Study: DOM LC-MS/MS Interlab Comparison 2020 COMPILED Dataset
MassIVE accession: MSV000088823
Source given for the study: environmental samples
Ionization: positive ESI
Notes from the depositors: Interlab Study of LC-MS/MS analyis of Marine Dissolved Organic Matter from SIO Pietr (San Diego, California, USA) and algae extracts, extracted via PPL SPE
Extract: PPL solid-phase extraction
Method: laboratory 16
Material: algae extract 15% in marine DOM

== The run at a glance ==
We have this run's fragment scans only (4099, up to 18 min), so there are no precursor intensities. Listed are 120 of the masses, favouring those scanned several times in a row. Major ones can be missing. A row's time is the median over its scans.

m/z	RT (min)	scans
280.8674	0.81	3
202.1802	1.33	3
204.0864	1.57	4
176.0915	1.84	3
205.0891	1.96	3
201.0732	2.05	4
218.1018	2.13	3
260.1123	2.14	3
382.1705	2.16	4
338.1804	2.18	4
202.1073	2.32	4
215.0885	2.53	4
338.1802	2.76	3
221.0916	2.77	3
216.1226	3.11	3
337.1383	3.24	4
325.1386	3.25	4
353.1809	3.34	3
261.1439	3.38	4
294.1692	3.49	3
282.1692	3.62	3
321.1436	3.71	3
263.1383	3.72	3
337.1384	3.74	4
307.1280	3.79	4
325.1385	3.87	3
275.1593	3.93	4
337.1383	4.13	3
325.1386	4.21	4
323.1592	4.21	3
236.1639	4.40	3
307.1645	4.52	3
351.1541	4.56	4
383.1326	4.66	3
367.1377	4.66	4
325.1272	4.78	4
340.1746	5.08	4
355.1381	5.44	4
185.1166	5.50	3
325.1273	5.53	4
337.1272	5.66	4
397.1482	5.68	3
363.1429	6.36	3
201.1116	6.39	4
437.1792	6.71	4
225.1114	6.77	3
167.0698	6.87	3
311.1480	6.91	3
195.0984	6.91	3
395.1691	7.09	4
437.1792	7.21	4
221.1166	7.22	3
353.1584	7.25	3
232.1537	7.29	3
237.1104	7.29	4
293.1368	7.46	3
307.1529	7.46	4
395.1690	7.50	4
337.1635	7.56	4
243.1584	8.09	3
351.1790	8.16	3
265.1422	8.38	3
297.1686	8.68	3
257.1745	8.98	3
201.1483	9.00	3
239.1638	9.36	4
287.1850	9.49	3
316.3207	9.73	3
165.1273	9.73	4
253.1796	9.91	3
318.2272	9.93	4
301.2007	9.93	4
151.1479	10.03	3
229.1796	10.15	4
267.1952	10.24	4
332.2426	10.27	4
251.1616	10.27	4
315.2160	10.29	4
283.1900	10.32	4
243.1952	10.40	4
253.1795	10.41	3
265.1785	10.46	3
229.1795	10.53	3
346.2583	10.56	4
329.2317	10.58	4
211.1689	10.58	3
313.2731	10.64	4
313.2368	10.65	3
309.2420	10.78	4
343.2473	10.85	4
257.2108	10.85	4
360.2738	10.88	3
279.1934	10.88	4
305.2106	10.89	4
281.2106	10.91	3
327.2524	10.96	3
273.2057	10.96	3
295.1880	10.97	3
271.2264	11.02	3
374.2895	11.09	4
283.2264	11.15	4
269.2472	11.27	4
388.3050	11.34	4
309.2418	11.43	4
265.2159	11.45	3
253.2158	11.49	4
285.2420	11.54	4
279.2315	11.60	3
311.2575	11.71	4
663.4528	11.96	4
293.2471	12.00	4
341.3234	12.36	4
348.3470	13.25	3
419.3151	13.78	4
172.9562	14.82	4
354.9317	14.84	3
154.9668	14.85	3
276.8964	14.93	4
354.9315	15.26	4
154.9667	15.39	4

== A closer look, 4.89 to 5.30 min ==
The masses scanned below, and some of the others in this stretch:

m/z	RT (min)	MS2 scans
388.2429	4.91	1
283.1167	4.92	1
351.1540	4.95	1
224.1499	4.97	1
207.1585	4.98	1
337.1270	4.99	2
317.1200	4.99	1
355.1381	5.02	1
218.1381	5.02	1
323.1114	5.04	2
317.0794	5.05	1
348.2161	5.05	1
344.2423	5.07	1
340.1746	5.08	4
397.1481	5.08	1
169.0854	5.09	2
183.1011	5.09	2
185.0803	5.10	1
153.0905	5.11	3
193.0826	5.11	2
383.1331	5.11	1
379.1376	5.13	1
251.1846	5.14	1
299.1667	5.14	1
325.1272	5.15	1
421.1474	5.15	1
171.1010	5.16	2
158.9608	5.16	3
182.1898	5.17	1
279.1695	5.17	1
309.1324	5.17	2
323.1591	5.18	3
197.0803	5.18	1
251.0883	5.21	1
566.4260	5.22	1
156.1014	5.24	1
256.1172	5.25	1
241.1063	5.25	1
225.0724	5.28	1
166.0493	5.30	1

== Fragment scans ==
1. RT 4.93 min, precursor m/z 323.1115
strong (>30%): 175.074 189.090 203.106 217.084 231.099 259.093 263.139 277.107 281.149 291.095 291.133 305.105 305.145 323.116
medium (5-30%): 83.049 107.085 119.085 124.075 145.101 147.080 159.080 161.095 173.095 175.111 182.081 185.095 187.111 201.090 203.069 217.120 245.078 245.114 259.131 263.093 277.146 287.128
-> Tentative composition C16H19O7+. This scan alone may not settle the call.

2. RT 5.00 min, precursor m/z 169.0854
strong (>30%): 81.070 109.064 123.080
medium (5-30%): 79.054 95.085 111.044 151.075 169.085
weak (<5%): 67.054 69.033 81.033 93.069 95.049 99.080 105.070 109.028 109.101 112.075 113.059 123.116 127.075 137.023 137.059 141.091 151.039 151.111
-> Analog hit: Vanylglycol | COc1cc(C(O)CO)ccc1O | [M+H-H2O]+ | delta +2.0157 | +H2. That gives C9H13O3+. Likely change: two more hydrogens (a reduced form). The formula is firmer than the structure.
Assigned peaks:
- 67.054 C5H7+
- 79.054 C6H7+ (loss of C3H6O3)
- 81.033 C5H5O+ (loss of C4H8O2)
- 81.070 C6H9+ (loss of C3H4O3)
- 93.069 C7H9+ (loss of C2H4O3)
- 95.049 C6H7O+ (loss of C3H6O2)
- 109.064 C7H9O+ (loss of C2H4O2)
- 111.044 C6H7O2+ (loss of C3H6O)
- 113.059 C6H9O2+ (loss of C3H4O)
- 123.080 C8H11O+ (loss of CH2O2)
- 127.075 C7H11O2+ (loss of C2H2O)
- 137.059 C8H9O2+ (loss of CH4O)
- 151.075 C9H11O2+ (loss of H2O)
- 169.085 C9H13O3+ (precursor)

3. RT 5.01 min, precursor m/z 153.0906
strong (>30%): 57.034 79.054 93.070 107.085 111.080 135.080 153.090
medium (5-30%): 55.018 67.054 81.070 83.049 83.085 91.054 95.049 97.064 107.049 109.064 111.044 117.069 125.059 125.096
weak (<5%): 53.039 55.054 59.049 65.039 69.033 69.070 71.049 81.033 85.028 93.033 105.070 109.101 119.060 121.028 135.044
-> Ion formula C9H13O2+; adduct and structure open. Confidence 1.00.
Assigned peaks:
- 55.018 C3H3O+ (loss of C6H10O)
- 57.034 C3H5O+ (loss of C6H8O)
- 67.054 C5H7+ (loss of C4H6O2)
- 79.054 C6H7+ (loss of C3H6O2)
- 81.070 C6H9+ (loss of C3H4O2)
- 83.049 C5H7O+ (loss of C4H6O)
- 83.085 C6H11+ (loss of C3H2O2)
- 91.054 C7H7+ (loss of C2H6O2)
- 93.033 C6H5O+ (loss of C3H8O)
- 93.070 C7H9+ (loss of C2H4O2)
- 95.049 C6H7O+ (loss of C3H6O)
- 97.064 C6H9O+ (loss of C3H4O)
- 107.049 C7H7O+ (loss of C2H6O)
- 107.085 C8H11+ (loss of CH2O2)
- 109.064 C7H9O+ (loss of C2H4O)
- 109.101 C8H13+ (loss of CO2)
- 111.044 C6H7O2+ (loss of C3H6)
- 111.080 C7H11O+ (loss of C2H2O)
- 117.069 C9H9+ (loss of 2 H2O)
- 125.059 C7H9O2+ (loss of C2H4)
- 125.096 C8H13O+ (loss of CO)
- 135.080 C9H11O+ (loss of H2O)
- 153.090 C9H13O2+ (precursor)

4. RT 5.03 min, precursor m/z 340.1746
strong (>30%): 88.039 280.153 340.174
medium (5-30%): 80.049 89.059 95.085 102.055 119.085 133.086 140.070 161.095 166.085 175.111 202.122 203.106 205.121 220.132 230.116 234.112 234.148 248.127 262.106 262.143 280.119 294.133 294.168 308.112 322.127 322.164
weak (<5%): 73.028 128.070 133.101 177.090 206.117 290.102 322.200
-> C17H26NO6+; most likely C17H25NO6 as [M+H]+. No structure assigned. Confidence 0.87. Likely class: Carboxylic acids and derivatives.
Assigned peaks:
- 73.028 C3H5O2+
- 80.049 C5H6N+
- 88.039 C3H6NO2+
- 89.059 C4H9O2+
- 95.085 C7H11+
- 102.055 C4H8NO2+
- 119.085 C9H11+
- 128.070 C6H10NO2+
- 133.086 C6H13O3+
- 133.101 C10H13+
- 140.070 C7H10NO2+
- 161.095 C11H13O+
- 166.085 C9H12NO2+
- 175.111 C12H15O+
- 177.090 C11H13O2+
- 202.122 C13H16NO+
- 203.106 C13H15O2+
- 206.117 C12H16NO2+
- 220.132 C13H18NO2+
- 230.116 C14H16NO2+
- 234.112 C13H16NO3+
- 234.148 C14H20NO2+
- 248.127 C14H18NO3+ (loss of C3H8O3)
- 262.106 C14H16NO4+
- 262.143 C15H20NO3+ (loss of C2H6O3)
- 280.153 C15H22NO4+ (loss of C2H4O2)
- 294.133 C15H20NO5+ (loss of C2H6O)
- 294.168 C16H24NO4+ (loss of CH2O2)
- 322.164 C17H24NO5+ (loss of H2O)
- 340.174 C17H26NO6+ (precursor)

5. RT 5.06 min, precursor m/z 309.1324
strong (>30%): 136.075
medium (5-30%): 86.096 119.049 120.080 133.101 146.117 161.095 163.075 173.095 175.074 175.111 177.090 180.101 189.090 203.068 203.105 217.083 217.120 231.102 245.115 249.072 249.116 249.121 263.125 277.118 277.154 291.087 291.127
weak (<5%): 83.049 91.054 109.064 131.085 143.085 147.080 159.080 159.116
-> By mass alone: 146.117 C7H16NO2+, 136.075 C8H10NO+, 133.101 C10H13+, 120.080 C8H10N+, 86.096 C5H12N+.

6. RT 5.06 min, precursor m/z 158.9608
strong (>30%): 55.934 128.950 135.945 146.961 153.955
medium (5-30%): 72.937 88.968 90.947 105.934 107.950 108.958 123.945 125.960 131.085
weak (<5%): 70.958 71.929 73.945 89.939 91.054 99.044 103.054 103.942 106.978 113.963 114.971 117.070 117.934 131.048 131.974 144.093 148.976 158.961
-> Likely inorganic or metal-containing ion. Confidence 0.80.

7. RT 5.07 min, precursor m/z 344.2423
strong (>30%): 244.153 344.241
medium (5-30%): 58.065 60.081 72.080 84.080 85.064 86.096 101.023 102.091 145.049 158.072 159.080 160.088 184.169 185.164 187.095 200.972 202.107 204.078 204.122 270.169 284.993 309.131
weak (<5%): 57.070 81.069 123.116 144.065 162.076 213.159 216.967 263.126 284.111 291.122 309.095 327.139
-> Tentative composition C18H34NO5+. Confidence 0.65.
Assigned peaks:
- 58.065 C3H8N+
- 60.081 C3H10N+
- 72.080 C4H10N+
- 81.069 C6H9+
- 84.080 C5H10N+
- 85.064 C5H9O+
- 86.096 C5H12N+
- 101.023 C4H5O3+
- 102.091 C5H12NO+
- 123.116 C9H15+
- 145.049 C6H9O4+
- 158.072 C11H10O+•
- 159.080 C11H11O+
- 184.169 C11H22NO+
- 187.095 C9H15O4+
- 202.107 C9H16NO4+
- 204.122 C9H18NO4+
- 244.153 C12H22NO4+
- 270.169 C14H24NO4+ (loss of C4H10O)
- 344.241 C18H34NO5+ (precursor)

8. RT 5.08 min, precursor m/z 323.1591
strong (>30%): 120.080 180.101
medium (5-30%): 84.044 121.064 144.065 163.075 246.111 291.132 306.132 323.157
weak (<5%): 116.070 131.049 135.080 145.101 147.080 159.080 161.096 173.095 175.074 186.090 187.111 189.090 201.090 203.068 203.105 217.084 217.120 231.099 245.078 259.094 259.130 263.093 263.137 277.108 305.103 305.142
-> C16H23N2O5+; most likely C16H22N2O5 as [M+H]+. No structure assigned. Confidence 0.97. Likely class: Carboxylic acids and derivatives.
Assigned peaks:
- 84.044 C4H6NO+
- 120.080 C8H10N+
- 121.064 C8H9O+
- 144.065 C6H10NO3+
- 163.075 C10H11O2+
- 180.101 C10H14NO2+
- 186.090 C12H12NO+
- 246.111 C14H16NO3+ (loss of C2H7NO2)
- 306.132 C16H20NO5+ (loss of NH3)
- 323.157 C16H23N2O5+ (precursor)
Candidates for C16H22N2O5 [M+H]+, with the chance of each:
- COC(=O)C(N)CCC(=O)NC(Cc1ccccc1)C(=O)OC (in silico), p=19%
- none of these, p=81%

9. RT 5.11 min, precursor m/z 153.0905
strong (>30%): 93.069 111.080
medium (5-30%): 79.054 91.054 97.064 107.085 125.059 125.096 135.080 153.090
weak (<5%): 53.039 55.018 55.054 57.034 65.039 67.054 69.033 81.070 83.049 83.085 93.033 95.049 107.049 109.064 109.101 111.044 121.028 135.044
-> Ion formula C9H13O2+; adduct and structure open. Confidence 1.00.
Assigned peaks:
- 57.034 C3H5O+ (loss of C6H8O)
- 79.054 C6H7+ (loss of C3H6O2)
- 91.054 C7H7+ (loss of C2H6O2)
- 93.069 C7H9+ (loss of C2H4O2)
- 95.049 C6H7O+ (loss of C3H6O)
- 97.064 C6H9O+ (loss of C3H4O)
- 107.085 C8H11+ (loss of CH2O2)
- 111.044 C6H7O2+ (loss of C3H6)
- 111.080 C7H11O+ (loss of C2H2O)
- 125.059 C7H9O2+ (loss of C2H4)
- 125.096 C8H13O+ (loss of CO)
- 135.080 C9H11O+ (loss of H2O)
- 153.090 C9H13O2+ (precursor)

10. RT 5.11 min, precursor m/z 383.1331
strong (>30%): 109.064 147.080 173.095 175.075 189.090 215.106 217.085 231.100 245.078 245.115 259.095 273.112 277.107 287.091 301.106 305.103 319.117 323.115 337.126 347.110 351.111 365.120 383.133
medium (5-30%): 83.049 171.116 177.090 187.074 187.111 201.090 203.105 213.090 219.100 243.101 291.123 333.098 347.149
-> C18H23O9+; most likely C18H22O9 as [M+H]+. No structure assigned. Confidence 0.88.
Assigned peaks:
- 83.049 C5H7O+
- 109.064 C7H9O+
- 147.080 C10H11O+
- 171.116 C13H15+
- 173.095 C12H13O+
- 175.075 C11H11O2+
- 177.090 C11H13O2+
- 187.074 C12H11O2+
- 187.111 C13H15O+
- 189.090 C12H13O2+
- 201.090 C13H13O2+
- 203.105 C13H15O2+
- 213.090 C14H13O2+
- 215.106 C14H15O2+
- 217.085 C13H13O3+
- 231.100 C14H15O3+
- 243.101 C15H15O3+
- 273.112 C16H17O4+
- 277.107 C15H17O5+
- 287.091 C16H15O5+
- 291.123 C16H19O5+ (loss of C2H4O4)
- 301.106 C17H17O5+
- 319.117 C17H19O6+ (loss of CH2O2 + H2O)
- 383.133 C18H23O9+ (precursor)

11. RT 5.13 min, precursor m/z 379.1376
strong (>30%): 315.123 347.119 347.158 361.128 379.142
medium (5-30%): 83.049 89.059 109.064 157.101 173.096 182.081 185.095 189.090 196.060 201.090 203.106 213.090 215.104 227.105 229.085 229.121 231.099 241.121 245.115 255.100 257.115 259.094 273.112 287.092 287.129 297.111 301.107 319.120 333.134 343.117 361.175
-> Tentative composition C19H23O8+. This scan alone may not settle the call.

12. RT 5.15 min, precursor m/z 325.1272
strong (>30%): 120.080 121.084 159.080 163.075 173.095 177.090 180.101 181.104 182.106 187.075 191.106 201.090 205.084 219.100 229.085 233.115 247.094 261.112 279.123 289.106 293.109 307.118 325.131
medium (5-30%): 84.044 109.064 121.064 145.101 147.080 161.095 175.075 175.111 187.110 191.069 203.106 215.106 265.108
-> Neutral losses: 2 H2O to 289.106, CH2O2 to 279.123, CH2O2 + H2O to 261.112, C6H10O5 to 163.075. By mass alone: 159.080 C11H11O+, 145.101 C11H13+, 121.064 C8H9O+, 120.080 C8H10N+, 109.064 C7H9O+, 84.044 C4H6NO+.

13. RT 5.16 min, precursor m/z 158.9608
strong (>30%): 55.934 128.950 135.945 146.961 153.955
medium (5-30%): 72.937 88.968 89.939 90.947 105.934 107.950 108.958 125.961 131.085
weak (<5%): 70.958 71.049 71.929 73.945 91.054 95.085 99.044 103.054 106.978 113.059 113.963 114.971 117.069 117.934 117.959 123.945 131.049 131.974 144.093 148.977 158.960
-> Likely inorganic or metal-containing ion. Confidence 0.80.

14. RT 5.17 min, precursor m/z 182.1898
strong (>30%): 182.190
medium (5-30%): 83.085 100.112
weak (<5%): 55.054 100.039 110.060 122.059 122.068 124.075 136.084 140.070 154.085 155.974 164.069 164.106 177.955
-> Ion formula C12H24N+; adduct and structure open. Confidence 1.00.
Assigned peaks:
- 55.054 C4H7+
- 83.085 C6H11+ (loss of C6H13N)
- 100.112 C6H14N+ (loss of C6H10)
- 182.190 C12H24N+ (precursor)

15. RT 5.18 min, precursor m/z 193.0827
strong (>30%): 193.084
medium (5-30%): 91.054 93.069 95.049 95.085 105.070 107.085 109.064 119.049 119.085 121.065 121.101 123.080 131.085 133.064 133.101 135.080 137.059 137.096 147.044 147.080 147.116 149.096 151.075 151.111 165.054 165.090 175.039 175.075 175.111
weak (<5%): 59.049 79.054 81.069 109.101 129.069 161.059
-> C9H14NaO3+; most likely C9H14O3 as [M+Na]+. No structure assigned. Confidence 0.78.
Assigned peaks:
- 59.049 C3H7O+
- 79.054 C6H7+
- 81.069 C6H9+
- 91.054 C7H7+
- 93.069 C7H9+
- 95.049 C6H7O+ (loss of C3H7NaO2)
- 95.085 C7H11+ (loss of C2H3NaO3)
- 105.070 C8H9+
- 107.085 C8H11+ (loss of CH3NaO3)
- 109.064 C7H9O+ (loss of C2H5NaO2)
- 109.101 C8H13+ (loss of CHNaO3)
- 119.049 C8H7O+
- 119.085 C9H11+
- 121.065 C8H9O+
- 123.080 C8H11O+ (loss of CH3NaO2)
- 133.064 C9H9O+
- 135.080 C9H11O+
- 137.059 C8H9O2+
- 151.075 C9H11O2+
- 193.084 C9H14NaO3+ (precursor)

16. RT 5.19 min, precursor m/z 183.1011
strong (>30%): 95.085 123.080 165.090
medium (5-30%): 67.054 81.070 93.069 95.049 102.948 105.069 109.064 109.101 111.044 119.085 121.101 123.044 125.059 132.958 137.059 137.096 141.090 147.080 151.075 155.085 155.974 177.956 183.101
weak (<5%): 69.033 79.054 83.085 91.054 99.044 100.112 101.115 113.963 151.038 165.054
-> Ion formula C10H15O3+; adduct and structure open. Confidence 1.00.
Assigned peaks:
- 67.054 C5H7+
- 79.054 C6H7+
- 81.070 C6H9+
- 91.054 C7H7+ (loss of C3H8O3)
- 93.069 C7H9+ (loss of C3H6O3)
- 95.049 C6H7O+ (loss of C4H8O2)
- 95.085 C7H11+ (loss of C3H4O3)
- 99.044 C5H7O2+ (loss of C5H8O)
- 105.069 C8H9+ (loss of C2H6O3)
- 109.064 C7H9O+ (loss of C3H6O2)
- 109.101 C8H13+ (loss of C2H2O3)
- 111.044 C6H7O2+ (loss of C4H8O)
- 119.085 C9H11+ (loss of CH2O2 + H2O)
- 121.101 C9H13+ (loss of CH2O3)
- 123.044 C7H7O2+ (loss of C3H8O)
- 123.080 C8H11O+ (loss of C2H4O2)
- 125.059 C7H9O2+ (loss of C3H6O)
- 137.059 C8H9O2+ (loss of C2H6O)
- 137.096 C9H13O+ (loss of CH2O2)
- 141.090 C8H13O2+ (loss of C2H2O)
- 147.080 C10H11O+ (loss of 2 H2O)
- 151.075 C9H11O2+ (loss of CH4O)
- 165.090 C10H13O2+ (loss of H2O)
- 183.101 C10H15O3+ (precursor)

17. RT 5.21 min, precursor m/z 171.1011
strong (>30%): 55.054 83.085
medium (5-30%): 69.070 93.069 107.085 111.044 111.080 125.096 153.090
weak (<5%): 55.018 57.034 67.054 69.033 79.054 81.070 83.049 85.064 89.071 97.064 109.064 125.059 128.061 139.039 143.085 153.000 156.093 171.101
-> Appears at about the same time as scan 15, and the two masses fit one molecule, C9H14O3, as [M+Na]+ there and [M+H]+ here. The ion is then C9H15O3+.
Assigned peaks:
- 55.054 C4H7+
- 69.070 C5H9+
- 83.085 C6H11+ (loss of C3H4O3)
- 93.069 C7H9+ (loss of C2H6O3)
- 107.085 C8H11+ (loss of CH2O2 + H2O)
- 111.044 C6H7O2+ (loss of C3H8O)
- 111.080 C7H11O+ (loss of C2H4O2)
- 125.096 C8H13O+ (loss of CH2O2)
- 153.090 C9H13O2+ (loss of H2O)
- 171.101 C9H15O3+ (precursor)

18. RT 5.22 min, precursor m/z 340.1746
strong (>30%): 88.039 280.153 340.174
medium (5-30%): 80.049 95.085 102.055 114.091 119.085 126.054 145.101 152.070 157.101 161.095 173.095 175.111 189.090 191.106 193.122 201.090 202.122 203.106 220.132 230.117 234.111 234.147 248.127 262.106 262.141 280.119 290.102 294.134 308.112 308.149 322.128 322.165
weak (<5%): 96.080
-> C17H26NO6+; most likely C17H25NO6 as [M+H]+. No structure assigned. Confidence 0.81. Likely class: Carboxylic acids and derivatives.
Assigned peaks:
- 80.049 C5H6N+
- 88.039 C3H6NO2+
- 95.085 C7H11+
- 96.080 C6H10N+
- 102.055 C4H8NO2+
- 114.091 C6H12NO+
- 119.085 C9H11+
- 126.054 C6H8NO2+
- 145.101 C11H13+
- 152.070 C8H10NO2+
- 157.101 C12H13+
- 161.095 C11H13O+
- 173.095 C12H13O+
- 175.111 C12H15O+
- 189.090 C12H13O2+
- 191.106 C12H15O2+
- 193.122 C12H17O2+
- 202.122 C13H16NO+
- 203.106 C13H15O2+
- 220.132 C13H18NO2+
- 230.117 C14H16NO2+
- 234.111 C13H16NO3+
- 248.127 C14H18NO3+ (loss of C3H8O3)
- 262.106 C14H16NO4+
- 280.153 C15H22NO4+ (loss of C2H4O2)
- 308.149 C16H22NO5+ (loss of CH4O)
- 322.165 C17H24NO5+ (loss of H2O)
- 340.174 C17H26NO6+ (precursor)

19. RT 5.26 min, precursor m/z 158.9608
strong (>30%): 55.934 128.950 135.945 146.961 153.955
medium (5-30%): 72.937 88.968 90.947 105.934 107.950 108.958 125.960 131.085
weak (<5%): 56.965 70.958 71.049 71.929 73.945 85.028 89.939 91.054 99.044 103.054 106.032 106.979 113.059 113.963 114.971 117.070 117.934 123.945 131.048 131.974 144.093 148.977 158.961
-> Likely inorganic or metal-containing ion. Confidence 0.80.

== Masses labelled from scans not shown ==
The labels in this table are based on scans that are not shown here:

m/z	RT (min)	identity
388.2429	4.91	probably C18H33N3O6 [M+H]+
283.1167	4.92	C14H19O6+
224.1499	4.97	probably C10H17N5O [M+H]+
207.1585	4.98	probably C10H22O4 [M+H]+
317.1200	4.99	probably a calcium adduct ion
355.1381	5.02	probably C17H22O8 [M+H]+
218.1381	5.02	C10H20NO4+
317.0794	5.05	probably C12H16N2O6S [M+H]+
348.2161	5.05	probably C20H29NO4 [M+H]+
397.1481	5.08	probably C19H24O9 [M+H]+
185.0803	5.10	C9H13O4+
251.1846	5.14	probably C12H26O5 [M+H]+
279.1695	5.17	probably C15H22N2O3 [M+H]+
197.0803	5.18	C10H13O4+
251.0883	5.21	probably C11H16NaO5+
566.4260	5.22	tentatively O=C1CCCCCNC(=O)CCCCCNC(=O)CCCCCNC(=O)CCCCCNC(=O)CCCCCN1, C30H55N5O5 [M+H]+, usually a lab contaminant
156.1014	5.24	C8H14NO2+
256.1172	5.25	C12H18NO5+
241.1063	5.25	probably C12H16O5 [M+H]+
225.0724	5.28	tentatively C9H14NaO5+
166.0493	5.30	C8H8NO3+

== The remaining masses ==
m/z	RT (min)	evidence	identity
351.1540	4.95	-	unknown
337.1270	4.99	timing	probably [M+H-H2O]+ of the molecule that gives 355.1381 (C17H22O8)
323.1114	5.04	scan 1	tentatively C16H19O7+
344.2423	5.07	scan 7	tentatively C18H34NO5+
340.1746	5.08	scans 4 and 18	probably C17H25NO6 [M+H]+
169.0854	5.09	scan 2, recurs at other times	C9H13O3+ (perhaps background, or a peak's tail)
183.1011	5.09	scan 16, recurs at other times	C10H15O3+ (perhaps background, or a peak's tail)
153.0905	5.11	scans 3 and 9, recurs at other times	C9H13O2+ (perhaps background, or a peak's tail)
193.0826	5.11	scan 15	probably C9H14O3 [M+Na]+
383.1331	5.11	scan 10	probably C18H22O9 [M+H]+
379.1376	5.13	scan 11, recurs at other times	tentatively C19H23O8+ (perhaps background, or a peak's tail)
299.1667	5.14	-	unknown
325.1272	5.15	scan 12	unknown
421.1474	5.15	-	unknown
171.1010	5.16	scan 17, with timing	probably [M+H]+ of the molecule that gives 193.0826 (C9H14O3)
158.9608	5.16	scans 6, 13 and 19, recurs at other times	probably an inorganic or metal-containing ion (perhaps background, or a peak's tail)
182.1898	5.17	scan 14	C12H24N+
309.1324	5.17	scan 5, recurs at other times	unknown (perhaps background, or a peak's tail)
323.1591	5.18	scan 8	probably C16H22N2O5 [M+H]+

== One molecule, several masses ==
- At 5.02 min, 2 masses probably come from one molecule, C17H22O8: 355.1381 [M+H]+ and 337.1270 [M+H-H2O]+.
- At 5.11 min, 2 masses probably come from one molecule, C9H14O3: 193.0826 [M+Na]+ and 171.1010 [M+H]+.